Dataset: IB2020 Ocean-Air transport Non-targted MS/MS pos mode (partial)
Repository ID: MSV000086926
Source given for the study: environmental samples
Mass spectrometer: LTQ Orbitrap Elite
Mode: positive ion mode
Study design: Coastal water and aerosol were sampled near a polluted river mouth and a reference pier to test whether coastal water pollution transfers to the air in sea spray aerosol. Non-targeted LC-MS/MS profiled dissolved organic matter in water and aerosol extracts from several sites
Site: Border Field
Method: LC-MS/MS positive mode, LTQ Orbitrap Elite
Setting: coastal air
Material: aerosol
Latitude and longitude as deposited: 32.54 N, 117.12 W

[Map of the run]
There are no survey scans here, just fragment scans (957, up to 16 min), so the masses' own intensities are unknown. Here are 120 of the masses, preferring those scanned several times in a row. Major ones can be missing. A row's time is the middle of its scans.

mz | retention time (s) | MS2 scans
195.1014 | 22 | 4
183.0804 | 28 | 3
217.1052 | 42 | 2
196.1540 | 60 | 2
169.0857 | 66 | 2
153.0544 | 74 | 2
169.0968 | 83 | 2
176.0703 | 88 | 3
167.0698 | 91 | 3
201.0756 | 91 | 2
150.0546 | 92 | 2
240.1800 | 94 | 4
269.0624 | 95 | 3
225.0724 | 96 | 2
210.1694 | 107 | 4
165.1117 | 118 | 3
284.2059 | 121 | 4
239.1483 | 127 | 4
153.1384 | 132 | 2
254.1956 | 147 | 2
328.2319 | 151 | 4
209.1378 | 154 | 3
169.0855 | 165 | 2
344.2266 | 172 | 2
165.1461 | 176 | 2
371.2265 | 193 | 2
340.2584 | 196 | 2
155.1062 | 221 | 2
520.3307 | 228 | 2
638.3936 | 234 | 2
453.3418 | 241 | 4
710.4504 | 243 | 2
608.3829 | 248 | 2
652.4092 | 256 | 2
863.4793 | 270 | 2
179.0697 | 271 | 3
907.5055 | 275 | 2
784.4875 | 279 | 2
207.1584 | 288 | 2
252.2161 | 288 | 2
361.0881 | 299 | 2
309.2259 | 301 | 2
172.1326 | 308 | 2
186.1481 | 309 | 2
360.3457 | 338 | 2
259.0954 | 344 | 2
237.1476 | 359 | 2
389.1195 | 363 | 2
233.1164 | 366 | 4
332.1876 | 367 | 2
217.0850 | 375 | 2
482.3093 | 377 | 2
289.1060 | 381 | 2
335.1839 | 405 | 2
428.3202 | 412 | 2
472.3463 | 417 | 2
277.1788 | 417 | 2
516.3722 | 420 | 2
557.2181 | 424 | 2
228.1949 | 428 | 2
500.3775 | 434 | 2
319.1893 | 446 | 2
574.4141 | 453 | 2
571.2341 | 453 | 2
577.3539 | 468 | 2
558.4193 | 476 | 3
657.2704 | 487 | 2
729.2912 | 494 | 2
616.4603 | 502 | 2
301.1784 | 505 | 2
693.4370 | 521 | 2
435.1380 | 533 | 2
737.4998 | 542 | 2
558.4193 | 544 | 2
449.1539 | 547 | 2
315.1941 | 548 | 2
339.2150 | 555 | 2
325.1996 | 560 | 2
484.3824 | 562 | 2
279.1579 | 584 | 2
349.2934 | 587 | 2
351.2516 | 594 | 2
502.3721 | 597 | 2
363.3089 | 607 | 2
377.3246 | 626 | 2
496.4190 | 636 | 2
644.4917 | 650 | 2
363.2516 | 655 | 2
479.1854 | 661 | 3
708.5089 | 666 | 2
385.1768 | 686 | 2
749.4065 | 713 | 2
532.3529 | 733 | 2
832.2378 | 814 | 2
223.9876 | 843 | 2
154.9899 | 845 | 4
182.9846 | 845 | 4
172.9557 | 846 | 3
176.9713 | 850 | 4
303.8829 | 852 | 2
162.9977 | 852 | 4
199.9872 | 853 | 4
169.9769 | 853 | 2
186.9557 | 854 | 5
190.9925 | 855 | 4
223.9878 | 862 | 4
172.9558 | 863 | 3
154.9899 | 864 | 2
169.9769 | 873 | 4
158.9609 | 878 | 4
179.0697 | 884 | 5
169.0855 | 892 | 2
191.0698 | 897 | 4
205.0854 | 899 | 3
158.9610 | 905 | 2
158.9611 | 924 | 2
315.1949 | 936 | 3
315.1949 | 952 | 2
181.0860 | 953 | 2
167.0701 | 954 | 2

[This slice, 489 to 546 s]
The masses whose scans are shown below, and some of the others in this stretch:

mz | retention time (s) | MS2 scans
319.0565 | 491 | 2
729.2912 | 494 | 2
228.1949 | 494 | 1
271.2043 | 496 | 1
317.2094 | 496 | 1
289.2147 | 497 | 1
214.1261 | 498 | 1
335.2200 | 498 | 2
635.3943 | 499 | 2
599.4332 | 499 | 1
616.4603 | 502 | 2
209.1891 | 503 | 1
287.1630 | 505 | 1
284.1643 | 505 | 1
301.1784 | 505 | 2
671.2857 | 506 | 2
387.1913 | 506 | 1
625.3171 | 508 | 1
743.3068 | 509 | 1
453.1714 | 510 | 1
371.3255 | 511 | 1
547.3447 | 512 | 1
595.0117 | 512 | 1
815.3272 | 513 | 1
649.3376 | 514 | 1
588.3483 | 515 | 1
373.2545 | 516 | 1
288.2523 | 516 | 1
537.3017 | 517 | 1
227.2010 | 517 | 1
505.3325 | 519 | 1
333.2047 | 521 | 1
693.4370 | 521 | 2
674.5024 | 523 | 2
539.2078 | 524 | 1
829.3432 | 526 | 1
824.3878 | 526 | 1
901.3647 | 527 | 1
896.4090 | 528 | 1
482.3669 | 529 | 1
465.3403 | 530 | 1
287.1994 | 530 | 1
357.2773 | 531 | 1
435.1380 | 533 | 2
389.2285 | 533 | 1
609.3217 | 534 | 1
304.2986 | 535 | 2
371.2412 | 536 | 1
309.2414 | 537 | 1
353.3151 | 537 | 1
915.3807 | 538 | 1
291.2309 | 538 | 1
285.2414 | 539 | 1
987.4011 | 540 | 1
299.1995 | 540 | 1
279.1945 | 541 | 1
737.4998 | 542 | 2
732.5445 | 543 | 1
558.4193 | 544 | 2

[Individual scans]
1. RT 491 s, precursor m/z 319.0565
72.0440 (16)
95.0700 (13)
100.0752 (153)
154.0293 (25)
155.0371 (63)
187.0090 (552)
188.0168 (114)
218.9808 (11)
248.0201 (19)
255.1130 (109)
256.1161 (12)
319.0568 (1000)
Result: Ion C10H20N2NaO2S3+, likely [M+Na]+ of C10H20N2O2S3; structure open.
Candidates for C10H20N2O2S3 [M+Na]+, with the chance of each: 0.20 CCN(CC)C(=O)SSSC(=O)N(CC)CC (in silico); 0.80 other
Peak assignments: 100.0752 C5H10NO+; 154.0293 C5H9NNaOS+; 188.0168 C5H11NNaOS2+; 255.1130 C10H20N2NaO2S+; 319.0568 precursor

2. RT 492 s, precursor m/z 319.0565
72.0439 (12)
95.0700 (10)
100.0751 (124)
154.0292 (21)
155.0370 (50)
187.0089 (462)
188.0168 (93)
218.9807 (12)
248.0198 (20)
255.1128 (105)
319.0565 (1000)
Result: Ion C10H20N2NaO2S3+, likely [M+Na]+ of C10H20N2O2S3; structure open.
Candidates for C10H20N2O2S3 [M+Na]+, with the chance of each: 0.20 CCN(CC)C(=O)SSSC(=O)N(CC)CC (in silico); 0.80 other
Peak assignments: 100.0751 C5H10NO+; 154.0292 C5H9NNaOS+; 188.0168 C5H11NNaOS2+; 248.0198 C7H15NNaOS3+; 255.1128 C10H20N2NaO2S+; 319.0565 precursor

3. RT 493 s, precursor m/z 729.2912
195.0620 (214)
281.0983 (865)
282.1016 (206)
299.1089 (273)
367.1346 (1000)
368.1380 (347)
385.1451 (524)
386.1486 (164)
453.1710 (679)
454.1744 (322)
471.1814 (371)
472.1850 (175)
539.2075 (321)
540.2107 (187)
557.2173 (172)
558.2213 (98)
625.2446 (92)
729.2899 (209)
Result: Ion C32H50NaO17+, likely [M+Na]+ of C32H50O17; structure open. Likely class: Carboxylic acids and derivatives.
Candidates for C32H50O17 [M+Na]+, with the chance of each: 0.23 CC(O)CC(=O)OC(C)CC(=O)OC(C)CC(=O)OC(C)CC(=O)OC(C)CC(=O)OC(C)CC(=O)OC(C)CC(=O)OC(C)CC(=O)O (in silico); 0.77 other
Peak assignments: 195.0620 C8H12NaO4+; 281.0983 C12H18NaO6+; 299.1089 C12H20NaO7+; 367.1346 C16H24NaO8+; 385.1451 C16H26NaO9+; 453.1710 C20H30NaO10+; 471.1814 C20H32NaO11+; 539.2075 C24H36NaO12+; 557.2173 C24H38NaO13+; 729.2899 precursor

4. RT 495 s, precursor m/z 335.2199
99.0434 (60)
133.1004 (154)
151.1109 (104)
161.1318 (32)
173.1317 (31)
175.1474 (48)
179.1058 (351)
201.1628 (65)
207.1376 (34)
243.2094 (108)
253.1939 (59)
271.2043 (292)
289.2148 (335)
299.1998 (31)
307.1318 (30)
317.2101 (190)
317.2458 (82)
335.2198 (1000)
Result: The ion is C20H31O4+.
Peak assignments: 99.0434 C5H7O2+; 133.1004 C10H13+; 151.1109 C10H15O+; 161.1318 C12H17+; 173.1317 C13H17+; 175.1474 C13H19+; 179.1058 C11H15O2+; 201.1628 C15H21+; 207.1376 C13H19O2+; 243.2094 C18H27+; 253.1939 C19H25+; 271.2043 C19H27O+; 289.2148 C19H29O2+; 299.1998 C20H27O2+; 317.2101 C20H29O3+; 335.2198 precursor

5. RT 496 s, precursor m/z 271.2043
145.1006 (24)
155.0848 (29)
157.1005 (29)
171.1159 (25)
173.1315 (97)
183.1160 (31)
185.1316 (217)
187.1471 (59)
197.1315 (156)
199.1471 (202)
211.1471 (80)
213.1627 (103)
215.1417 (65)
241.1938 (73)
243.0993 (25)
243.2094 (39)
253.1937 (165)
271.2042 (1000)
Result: The ion is C19H27O+.
Peak assignments: 145.1006 C11H13+; 155.0848 C12H11+; 157.1005 C12H13+; 171.1159 C13H15+; 173.1315 C13H17+; 183.1160 C14H15+; 185.1316 C14H17+; 187.1471 C14H19+; 197.1315 C15H17+; 199.1471 C15H19+; 211.1471 C16H19+; 213.1627 C16H21+; 215.1417 C15H19O+; 241.1938 C18H25+; 243.2094 C18H27+; 253.1937 C19H25+; 271.2042 precursor

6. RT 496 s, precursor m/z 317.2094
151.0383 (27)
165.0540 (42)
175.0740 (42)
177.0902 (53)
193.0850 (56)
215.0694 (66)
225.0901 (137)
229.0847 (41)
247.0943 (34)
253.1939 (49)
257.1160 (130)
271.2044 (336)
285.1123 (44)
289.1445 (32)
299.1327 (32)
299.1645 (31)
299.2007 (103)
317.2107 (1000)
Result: The ion is C20H29O3+.
Peak assignments: 151.0383 C8H7O3+; 165.0540 C9H9O3+; 175.0740 C11H11O2+; 177.0902 C11H13O2+; 193.0850 C11H13O3+; 253.1939 C19H25+; 271.2044 C19H27O+; 317.2107 precursor

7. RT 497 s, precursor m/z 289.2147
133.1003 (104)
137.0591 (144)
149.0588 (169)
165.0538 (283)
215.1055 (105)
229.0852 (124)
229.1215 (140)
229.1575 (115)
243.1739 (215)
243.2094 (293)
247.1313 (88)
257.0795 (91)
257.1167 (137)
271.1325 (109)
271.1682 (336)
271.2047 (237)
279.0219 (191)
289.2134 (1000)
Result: Tentative composition C19H29O2+.

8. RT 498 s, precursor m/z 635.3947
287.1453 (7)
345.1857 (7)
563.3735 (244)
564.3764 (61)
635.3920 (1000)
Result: Ion C30H60NaO12+, likely [M+Na]+ of C30H60O12; structure open. Another ion of the same compound would help confirm this.
Peak assignments: 563.3735 C27H56NaO10+; 635.3920 precursor

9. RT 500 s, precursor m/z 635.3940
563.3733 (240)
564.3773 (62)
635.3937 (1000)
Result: Tentative composition C30H60NaO12+.
Candidates for C30H60O12 [M+Na]+, with the chance of each: 0.16 CCCCCCCCCOCCOCCOCCOCCOCCOCCOCCOCCOCCOCCC(=O)O (in silico); 0.84 other
Peak assignments: 563.3733 C27H56NaO10+; 635.3937 precursor

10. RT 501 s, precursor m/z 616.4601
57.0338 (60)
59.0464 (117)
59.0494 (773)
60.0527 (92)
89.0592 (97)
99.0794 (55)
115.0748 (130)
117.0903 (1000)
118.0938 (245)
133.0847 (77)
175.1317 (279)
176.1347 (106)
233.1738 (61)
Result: [M+NH4]+ of C30H62O11; best candidate, uncertain: PPG (10), CC(O)COC(C)COC(C)COC(C)COC(C)COC(C)COC(C)COC(C)COC(C)COC(C)CO.
Candidates for C30H62O11 [M+NH4]+, with the chance of each: 0.64 PPG (10), CC(O)COC(C)COC(C)COC(C)COC(C)COC(C)COC(C)COC(C)COC(C)COC(C)CO; 0.07 CC(O)COC(C)COC(C)COC(C)COC(C)COCC(C)OCC(C)OCC(C)OCC(C)OCC(C)O; 0.29 other
Peak assignments: 57.0338 C3H5O+; 59.0494 C3H7O+; 89.0592 C4H9O2+; 99.0794 C6H11O+; 115.0748 C6H11O2+; 117.0903 C6H13O2+; 133.0847 C6H13O3+; 175.1317 C9H19O3+; 233.1738 C12H25O4+

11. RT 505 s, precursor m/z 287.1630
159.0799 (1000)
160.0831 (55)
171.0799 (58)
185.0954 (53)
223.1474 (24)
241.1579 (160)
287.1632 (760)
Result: The ion is C18H23O3+.
Peak assignments: 159.0799 C11H11O+; 171.0799 C12H11O+; 185.0954 C13H13O+; 241.1579 C17H21O+; 287.1632 precursor

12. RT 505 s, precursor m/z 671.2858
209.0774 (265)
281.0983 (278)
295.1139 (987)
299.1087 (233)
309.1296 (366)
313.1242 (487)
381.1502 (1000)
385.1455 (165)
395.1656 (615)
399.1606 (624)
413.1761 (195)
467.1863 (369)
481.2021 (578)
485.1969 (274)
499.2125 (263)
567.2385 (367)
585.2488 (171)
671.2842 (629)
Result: Ion C30H48NaO15+, likely [M+Na]+ of C30H48O15; structure open.
Peak assignments: 209.0774 C9H14NaO4+; 281.0983 C12H18NaO6+; 295.1139 C13H20NaO6+; 299.1087 C12H20NaO7+; 309.1296 C14H22NaO6+; 313.1242 C13H22NaO7+; 381.1502 C17H26NaO8+; 385.1455 C16H26NaO9+; 395.1656 C18H28NaO8+; 399.1606 C17H28NaO9+; 413.1761 C18H30NaO9+; 467.1863 C21H32NaO10+; 481.2021 C22H34NaO10+; 485.1969 C21H34NaO11+; 499.2125 C22H36NaO11+; 567.2385 C26H40NaO12+; 585.2488 C26H42NaO13+; 671.2842 precursor

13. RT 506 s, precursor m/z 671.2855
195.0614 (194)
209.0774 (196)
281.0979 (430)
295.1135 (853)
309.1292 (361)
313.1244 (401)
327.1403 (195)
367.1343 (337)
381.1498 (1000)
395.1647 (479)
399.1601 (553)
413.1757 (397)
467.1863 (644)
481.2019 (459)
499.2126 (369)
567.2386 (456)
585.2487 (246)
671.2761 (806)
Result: Ranked ion formulas (unconfirmed): C30H48NaO15+ 0.28. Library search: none.

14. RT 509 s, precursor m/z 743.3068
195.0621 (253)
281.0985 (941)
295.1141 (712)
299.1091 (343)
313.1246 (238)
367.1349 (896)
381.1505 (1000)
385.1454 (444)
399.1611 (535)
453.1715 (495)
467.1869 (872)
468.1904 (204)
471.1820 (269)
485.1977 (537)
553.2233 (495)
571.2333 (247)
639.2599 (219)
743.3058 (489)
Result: Ion C33H52NaO17+, likely [M+Na]+ of C33H52O17; structure open.
Candidates for C33H52O17 [M+Na]+, with the chance of each: 0.16 COC(=O)CC(C)OC(=O)CC(C)OC(=O)CC(C)OC(=O)CC(C)OC(=O)CC(C)OC(=O)CC(C)OC(=O)CC(C)OC(=O)CC(C)O (in silico); 0.84 other
Peak assignments: 195.0621 C8H12NaO4+; 281.0985 C12H18NaO6+; 295.1141 C13H20NaO6+; 299.1091 C12H20NaO7+; 313.1246 C13H22NaO7+; 367.1349 C16H24NaO8+; 381.1505 C17H26NaO8+; 385.1454 C16H26NaO9+; 399.1611 C17H28NaO9+; 453.1715 C20H30NaO10+; 467.1869 C21H32NaO10+; 471.1820 C20H32NaO11+; 485.1977 C21H34NaO11+; 553.2233 C25H38NaO12+; 571.2333 C25H40NaO13+; 639.2599 C29H44NaO14+; 743.3058 precursor

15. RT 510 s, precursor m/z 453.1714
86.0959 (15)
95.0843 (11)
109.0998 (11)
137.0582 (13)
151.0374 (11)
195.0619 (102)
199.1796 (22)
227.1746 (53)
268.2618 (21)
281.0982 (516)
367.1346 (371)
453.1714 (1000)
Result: Ion C20H30NaO10+, likely [M+Na]+ of C20H30O10; structure open.
Candidates for C20H30O10 [M+Na]+, with the chance of each: 0.51 CC1CC(=O)OC(C)CC(=O)OC(C)CC(=O)OC(C)CC(=O)OC(C)CC(=O)O1; 0.04 CCC1OC(=O)C(CC)OC(=O)C(CC)OC(=O)C(CC)OC(=O)C(CC)OC1=O; 0.45 other
Peak assignments: 195.0619 C8H12NaO4+; 281.0982 C12H18NaO6+; 367.1346 C16H24NaO8+; 453.1714 precursor

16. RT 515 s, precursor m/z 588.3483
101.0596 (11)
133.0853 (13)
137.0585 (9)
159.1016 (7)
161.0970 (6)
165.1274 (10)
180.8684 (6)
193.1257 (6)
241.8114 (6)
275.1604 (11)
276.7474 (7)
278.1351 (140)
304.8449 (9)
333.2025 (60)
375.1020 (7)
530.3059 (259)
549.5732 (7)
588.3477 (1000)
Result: Tentative composition C31H51NNaO8+.
Peak assignments: 101.0596 C5H9O2+; 275.1604 C15H24NaO3+; 278.1351 C13H21NNaO4+; 333.2025 C18H30NaO4+; 530.3059 C28H45NNaO7+; 588.3477 precursor

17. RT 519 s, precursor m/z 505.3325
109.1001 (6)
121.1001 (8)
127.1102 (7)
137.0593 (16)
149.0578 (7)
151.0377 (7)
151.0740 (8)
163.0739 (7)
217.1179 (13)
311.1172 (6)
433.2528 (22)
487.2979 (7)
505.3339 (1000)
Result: The ion is C24H50NaO9+. Another ion of the same compound would help confirm this.

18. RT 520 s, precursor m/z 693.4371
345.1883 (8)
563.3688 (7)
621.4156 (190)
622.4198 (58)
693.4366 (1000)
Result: Tentative composition C33H66NaO13+.
Candidates for C33H66O13 [M+Na]+, with the chance of each: 0.49 CC(O)COC(C)COC(C)COC(C)COC(C)COC(C)COC(C)COC(C)COC(C)COC(C)COCCC(=O)O; 0.51 other
Peak assignments: 345.1883 C17H29O7+; 621.4156 C30H62NaO11+; 693.4366 precursor

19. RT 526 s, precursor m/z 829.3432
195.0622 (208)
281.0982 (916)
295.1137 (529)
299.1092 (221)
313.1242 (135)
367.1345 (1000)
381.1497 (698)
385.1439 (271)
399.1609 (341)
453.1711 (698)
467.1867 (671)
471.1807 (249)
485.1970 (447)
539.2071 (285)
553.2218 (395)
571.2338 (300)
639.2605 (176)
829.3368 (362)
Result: Tentative composition C37H58NaO19+.
Peak assignments: 195.0622 C8H12NaO4+; 281.0982 C12H18NaO6+; 295.1137 C13H20NaO6+; 299.1092 C12H20NaO7+; 313.1242 C13H22NaO7+; 367.1345 C16H24NaO8+; 381.1497 C17H26NaO8+; 399.1609 C17H28NaO9+; 453.1711 C20H30NaO10+; 467.1867 C21H32NaO10+; 471.1807 C20H32NaO11+; 485.1970 C21H34NaO11+; 539.2071 C24H36NaO12+; 553.2218 C25H38NaO12+; 571.2338 C25H40NaO13+; 829.3368 precursor

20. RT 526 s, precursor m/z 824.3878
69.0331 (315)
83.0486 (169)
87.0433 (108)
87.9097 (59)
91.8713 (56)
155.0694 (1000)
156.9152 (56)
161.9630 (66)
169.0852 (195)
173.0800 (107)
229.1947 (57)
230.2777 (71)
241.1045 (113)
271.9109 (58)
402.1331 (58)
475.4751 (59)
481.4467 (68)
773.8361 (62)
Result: Ion C37H62NO19+, likely [M+NH4]+ of C37H58O19; structure open.
Candidates for C37H58O19 [M+NH4]+, with the chance of each: 0.10 COC(=O)CC(C)OC(=O)CC(C)OC(=O)CC(C)OC(=O)CC(C)OC(=O)CC(C)OC(=O)CC(C)OC(=O)CC(C)OC(=O)CC(C)OC(=O)CC(C)O (in silico); 0.90 other
Peak assignments: 69.0331 C4H5O+; 83.0486 C5H7O+; 87.0433 C4H7O2+; 155.0694 C8H11O3+; 169.0852 C9H13O3+; 173.0800 C8H13O4+; 229.1947 C17H25+

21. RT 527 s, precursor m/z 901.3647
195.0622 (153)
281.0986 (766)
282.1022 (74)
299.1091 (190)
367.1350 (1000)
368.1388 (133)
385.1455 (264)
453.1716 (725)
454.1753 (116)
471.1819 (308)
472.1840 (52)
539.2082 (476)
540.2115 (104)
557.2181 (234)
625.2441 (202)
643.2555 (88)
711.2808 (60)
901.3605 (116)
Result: Likely CC(O)CC(=O)OC(C)CC(=O)OC(C)CC(=O)OC(C)CC(=O)OC(C)CC(=O)OC(C)CC(=O)OC(C)CC(=O)OC(C)CC(=O)OC(C)CC(=O)OC(C)CC(=O)O (C40H62O21, [M+Na]+).
Candidates for C40H62O21 [M+Na]+, with the chance of each: 0.76 CC(O)CC(=O)OC(C)CC(=O)OC(C)CC(=O)OC(C)CC(=O)OC(C)CC(=O)OC(C)CC(=O)OC(C)CC(=O)OC(C)CC(=O)OC(C)CC(=O)OC(C)CC(=O)O; 0.24 other
Peak assignments: 195.0622 C8H12NaO4+; 281.0986 C12H18NaO6+; 299.1091 C12H20NaO7+; 367.1350 C16H24NaO8+; 385.1455 C16H26NaO9+; 453.1716 C20H30NaO10+; 471.1819 C20H32NaO11+; 539.2082 C24H36NaO12+; 557.2181 C24H38NaO13+; 625.2441 C28H42NaO14+; 901.3605 precursor

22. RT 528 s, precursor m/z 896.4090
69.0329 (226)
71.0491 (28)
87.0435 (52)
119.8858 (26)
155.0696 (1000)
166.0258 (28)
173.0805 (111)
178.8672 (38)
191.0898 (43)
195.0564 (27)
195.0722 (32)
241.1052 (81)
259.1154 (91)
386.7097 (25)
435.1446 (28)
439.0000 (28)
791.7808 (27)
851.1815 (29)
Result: Appears at about the same time as scan 21, and together they fit one molecule, C40H62O21, as [M+Na]+ there and [M+NH4]+ here. Likely CC(O)CC(=O)OC(C)CC(=O)OC(C)CC(=O)OC(C)CC(=O)OC(C)CC(=O)OC(C)CC(=O)OC(C)CC(=O)OC(C)CC(=O)OC(C)CC(=O)OC(C)CC(=O)O (C40H62O21, [M+NH4]+).
Candidates for C40H62O21 [M+NH4]+, with the chance of each: 0.71 CC(O)CC(=O)OC(C)CC(=O)OC(C)CC(=O)OC(C)CC(=O)OC(C)CC(=O)OC(C)CC(=O)OC(C)CC(=O)OC(C)CC(=O)OC(C)CC(=O)OC(C)CC(=O)O; 0.29 other
Peak assignments: 69.0329 C4H5O+; 87.0435 C4H7O2+; 155.0696 C8H11O3+; 173.0805 C8H13O4+; 191.0898 C8H15O5+; 241.1052 C12H17O5+

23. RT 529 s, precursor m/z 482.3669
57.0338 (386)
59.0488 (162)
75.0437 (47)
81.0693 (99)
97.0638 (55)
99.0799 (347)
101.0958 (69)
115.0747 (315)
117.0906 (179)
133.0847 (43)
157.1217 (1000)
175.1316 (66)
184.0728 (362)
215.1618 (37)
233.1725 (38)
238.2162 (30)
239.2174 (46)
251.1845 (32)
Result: Small ions: 157.1217 C9H17O2+, 117.0906 C6H13O2+, 115.0747 C6H11O2+, 101.0958 C6H13O+, 99.0799 C6H11O+, 81.0693 C6H9+, 59.0488 C3H7O+. No formula scored well. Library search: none.

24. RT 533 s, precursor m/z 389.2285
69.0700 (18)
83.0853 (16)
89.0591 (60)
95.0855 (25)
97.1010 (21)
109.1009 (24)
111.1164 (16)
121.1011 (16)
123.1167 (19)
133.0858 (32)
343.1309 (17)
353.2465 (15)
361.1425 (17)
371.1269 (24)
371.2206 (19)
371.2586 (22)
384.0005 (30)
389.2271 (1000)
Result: Tentative composition C21H34NaO5+.
Peak assignments: 69.0700 C5H9+; 83.0853 C6H11+; 95.0855 C7H11+; 97.1010 C7H13+; 109.1009 C8H13+; 111.1164 C8H15+; 121.1011 C9H13+; 123.1167 C9H15+; 389.2271 precursor

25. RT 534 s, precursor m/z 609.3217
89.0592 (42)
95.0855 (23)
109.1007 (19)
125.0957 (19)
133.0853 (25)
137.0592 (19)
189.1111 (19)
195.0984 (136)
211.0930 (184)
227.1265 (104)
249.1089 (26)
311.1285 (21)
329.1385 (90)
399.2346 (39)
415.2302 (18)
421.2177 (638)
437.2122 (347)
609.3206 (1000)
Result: Small ions: 89.0592 C4H9O2+. No formula scored well. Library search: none.

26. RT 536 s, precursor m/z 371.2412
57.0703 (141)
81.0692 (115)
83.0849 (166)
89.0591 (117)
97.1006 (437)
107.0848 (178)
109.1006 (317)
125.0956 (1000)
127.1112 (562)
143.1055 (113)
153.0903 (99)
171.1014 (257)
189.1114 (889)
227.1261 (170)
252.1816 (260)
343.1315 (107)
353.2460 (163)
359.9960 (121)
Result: Ion C20H35O6+, likely [M+H]+ of C20H34O6; structure open.
Peak assignments: 57.0703 C4H9+; 81.0692 C6H9+; 83.0849 C6H11+; 89.0591 C4H9O2+; 97.1006 C7H13+; 107.0848 C8H11+; 109.1006 C8H13+; 125.0956 C8H13O+; 127.1112 C8H15O+; 143.1055 C8H15O2+; 153.0903 C9H13O2+; 171.1014 C9H15O3+; 189.1114 C9H17O4+; 227.1261 C12H19O4+

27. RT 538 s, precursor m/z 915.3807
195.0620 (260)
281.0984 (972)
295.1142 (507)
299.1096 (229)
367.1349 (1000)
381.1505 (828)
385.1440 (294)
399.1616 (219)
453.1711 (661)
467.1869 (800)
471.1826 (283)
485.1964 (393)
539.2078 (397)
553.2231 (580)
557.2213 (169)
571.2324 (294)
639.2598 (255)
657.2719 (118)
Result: Ion C41H64NaO21+, likely [M+Na]+ of C41H64O21; structure open.
Peak assignments: 195.0620 C8H12NaO4+; 281.0984 C12H18NaO6+; 295.1142 C13H20NaO6+; 299.1096 C12H20NaO7+; 367.1349 C16H24NaO8+; 381.1505 C17H26NaO8+; 399.1616 C17H28NaO9+; 453.1711 C20H30NaO10+; 467.1869 C21H32NaO10+; 471.1826 C20H32NaO11+; 485.1964 C21H34NaO11+; 539.2078 C24H36NaO12+; 553.2231 C25H38NaO12+; 557.2213 C26H37O13+; 571.2324 C25H40NaO13+; 639.2598 C29H44NaO14+

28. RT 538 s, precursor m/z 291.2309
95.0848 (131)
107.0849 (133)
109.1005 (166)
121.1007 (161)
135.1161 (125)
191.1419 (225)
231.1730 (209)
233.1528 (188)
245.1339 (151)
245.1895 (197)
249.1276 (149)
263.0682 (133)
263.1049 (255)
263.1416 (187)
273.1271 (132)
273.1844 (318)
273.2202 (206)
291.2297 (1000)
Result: Tentative composition C19H31O2+.
Candidates for C19H30O2 [M+H]+, with the chance of each: 0.35 androst-5-en-3beta,17beta-diol, CC12CCC(O)CC1=CCC1C2CCC2(C)C(O)CCC12; 0.15 4-Androstenediol, CC12CCC(O)C=C1CCC1C2CCC2(C)C(O)CCC12; 0.50 other
Peak assignments: 95.0848 C7H11+; 107.0849 C8H11+; 109.1005 C8H13+; 121.1007 C9H13+; 135.1161 C10H15+; 191.1419 C13H19O+; 231.1730 C16H23O+; 233.1528 C15H21O2+; 245.1895 C17H25O+; 273.2202 C19H29O+; 291.2297 precursor

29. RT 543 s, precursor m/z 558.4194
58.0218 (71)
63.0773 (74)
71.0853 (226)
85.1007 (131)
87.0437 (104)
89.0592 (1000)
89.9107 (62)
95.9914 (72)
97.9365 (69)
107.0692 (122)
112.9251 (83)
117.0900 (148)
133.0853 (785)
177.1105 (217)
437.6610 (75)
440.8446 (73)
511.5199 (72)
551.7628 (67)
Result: [M+NH4]+ of C27H56O10; best candidate, uncertain: CCCCCCCCCOCCOCCOCCOCCOCCOCCOCCOCCOCCO. Likely class: Organooxygen compounds.
Candidates for C27H56O10 [M+NH4]+, with the chance of each: 0.52 CCCCCCCCCOCCOCCOCCOCCOCCOCCOCCOCCOCCO; 0.48 other
Peak assignments: 71.0853 C5H11+; 85.1007 C6H13+; 87.0437 C4H7O2+; 89.0592 C4H9O2+; 107.0692 C4H11O3+; 117.0900 C6H13O2+; 133.0853 C6H13O3+; 177.1105 C8H17O4+

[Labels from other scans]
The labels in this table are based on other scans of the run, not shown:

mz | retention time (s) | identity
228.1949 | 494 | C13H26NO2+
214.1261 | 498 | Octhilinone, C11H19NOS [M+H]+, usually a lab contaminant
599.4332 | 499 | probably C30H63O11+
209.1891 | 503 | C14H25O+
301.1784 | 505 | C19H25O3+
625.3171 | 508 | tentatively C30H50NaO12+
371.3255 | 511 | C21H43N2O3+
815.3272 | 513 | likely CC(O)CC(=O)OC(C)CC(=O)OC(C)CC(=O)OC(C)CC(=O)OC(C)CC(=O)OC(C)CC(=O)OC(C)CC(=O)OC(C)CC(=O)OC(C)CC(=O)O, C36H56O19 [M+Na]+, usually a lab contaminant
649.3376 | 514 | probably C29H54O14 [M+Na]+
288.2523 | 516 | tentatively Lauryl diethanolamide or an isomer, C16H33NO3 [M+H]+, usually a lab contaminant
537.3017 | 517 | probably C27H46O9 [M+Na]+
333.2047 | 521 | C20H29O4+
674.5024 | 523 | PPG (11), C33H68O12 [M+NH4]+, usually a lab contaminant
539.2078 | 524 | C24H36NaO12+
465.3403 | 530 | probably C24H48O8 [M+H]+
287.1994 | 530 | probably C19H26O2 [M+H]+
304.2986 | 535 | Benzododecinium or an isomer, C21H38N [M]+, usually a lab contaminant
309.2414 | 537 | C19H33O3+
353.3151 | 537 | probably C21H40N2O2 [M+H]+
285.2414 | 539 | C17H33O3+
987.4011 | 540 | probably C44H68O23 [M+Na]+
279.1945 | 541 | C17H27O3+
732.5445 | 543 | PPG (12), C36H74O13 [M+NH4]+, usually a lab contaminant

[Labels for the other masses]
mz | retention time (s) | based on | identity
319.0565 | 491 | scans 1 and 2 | probably C10H20N2O2S3 [M+Na]+
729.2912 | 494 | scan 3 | probably C32H50O17 [M+Na]+
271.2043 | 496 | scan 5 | C19H27O+
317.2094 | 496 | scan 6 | C20H29O3+
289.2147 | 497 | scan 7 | tentatively C19H29O2+
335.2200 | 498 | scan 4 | C20H31O4+
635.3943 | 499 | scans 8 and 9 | probably C30H60O12 [M+Na]+
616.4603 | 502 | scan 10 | tentatively PPG (10), C30H62O11 [M+NH4]+, usually a lab contaminant
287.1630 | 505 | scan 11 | C18H23O3+
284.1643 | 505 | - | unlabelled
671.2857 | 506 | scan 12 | probably C30H48O15 [M+Na]+
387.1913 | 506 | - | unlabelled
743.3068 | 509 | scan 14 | probably C33H52O17 [M+Na]+
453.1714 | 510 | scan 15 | probably C20H30O10 [M+Na]+
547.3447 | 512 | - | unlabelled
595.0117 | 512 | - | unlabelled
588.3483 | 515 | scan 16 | tentatively C31H51NNaO8+
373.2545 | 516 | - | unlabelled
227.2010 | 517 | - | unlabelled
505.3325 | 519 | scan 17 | probably C24H50NaO9+
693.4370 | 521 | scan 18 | tentatively C33H66NaO13+
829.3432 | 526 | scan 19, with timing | probably [M+Na]+ of the molecule that gives 824.3878 (C37H58O19)
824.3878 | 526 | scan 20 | probably C37H58O19 [M+NH4]+
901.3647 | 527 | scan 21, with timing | probably [M+Na]+ of the molecule that gives 896.4090 (C40H62O21)
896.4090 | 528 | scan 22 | likely CC(O)CC(=O)OC(C)CC(=O)OC(C)CC(=O)OC(C)CC(=O)OC(C)CC(=O)OC(C)CC(=O)OC(C)CC(=O)OC(C)CC(=O)OC(C)CC(=O)OC(C)CC(=O)O, C40H62O21 [M+NH4]+
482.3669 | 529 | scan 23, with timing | probably [M+NH4]+ of the molecule that gives 465.3403 (C24H48O8)
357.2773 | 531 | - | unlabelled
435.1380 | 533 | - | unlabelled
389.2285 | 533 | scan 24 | tentatively C21H34NaO5+
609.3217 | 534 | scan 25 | unlabelled
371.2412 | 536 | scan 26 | probably C20H34O6 [M+H]+
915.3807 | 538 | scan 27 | probably C41H64O21 [M+Na]+
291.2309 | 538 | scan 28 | tentatively C19H31O2+
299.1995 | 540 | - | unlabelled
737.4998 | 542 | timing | probably [M+Na]+ of the molecule that gives 732.5445 (PPG (12)), usually a lab contaminant
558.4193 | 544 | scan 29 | tentatively CCCCCCCCCOCCOCCOCCOCCOCCOCCOCCOCCOCCO, C27H56O10 [M+NH4]+, usually a lab contaminant

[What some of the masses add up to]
- At 526 s, 2 masses probably come from one molecule, C37H58O19: 824.3878 [M+NH4]+ and 829.3432 [M+Na]+.
- At 528 s, 2 masses probably come from one molecule, likely CC(O)CC(=O)OC(C)CC(=O)OC(C)CC(=O)OC(C)CC(=O)OC(C)CC(=O)OC(C)CC(=O)OC(C)CC(=O)OC(C)CC(=O)OC(C)CC(=O)OC(C)CC(=O)O (C40H62O21): 896.4090 [M+NH4]+ and 901.3647 [M+Na]+.
- At 530 s, 2 masses probably come from one molecule, C24H48O8: 465.3403 [M+H]+ and 482.3669 [M+NH4]+.
- At 543 s, 2 masses probably come from one molecule, PPG (12) (C36H74O13), usually a lab contaminant: 732.5445 [M+NH4]+ and 737.4998 [M+Na]+.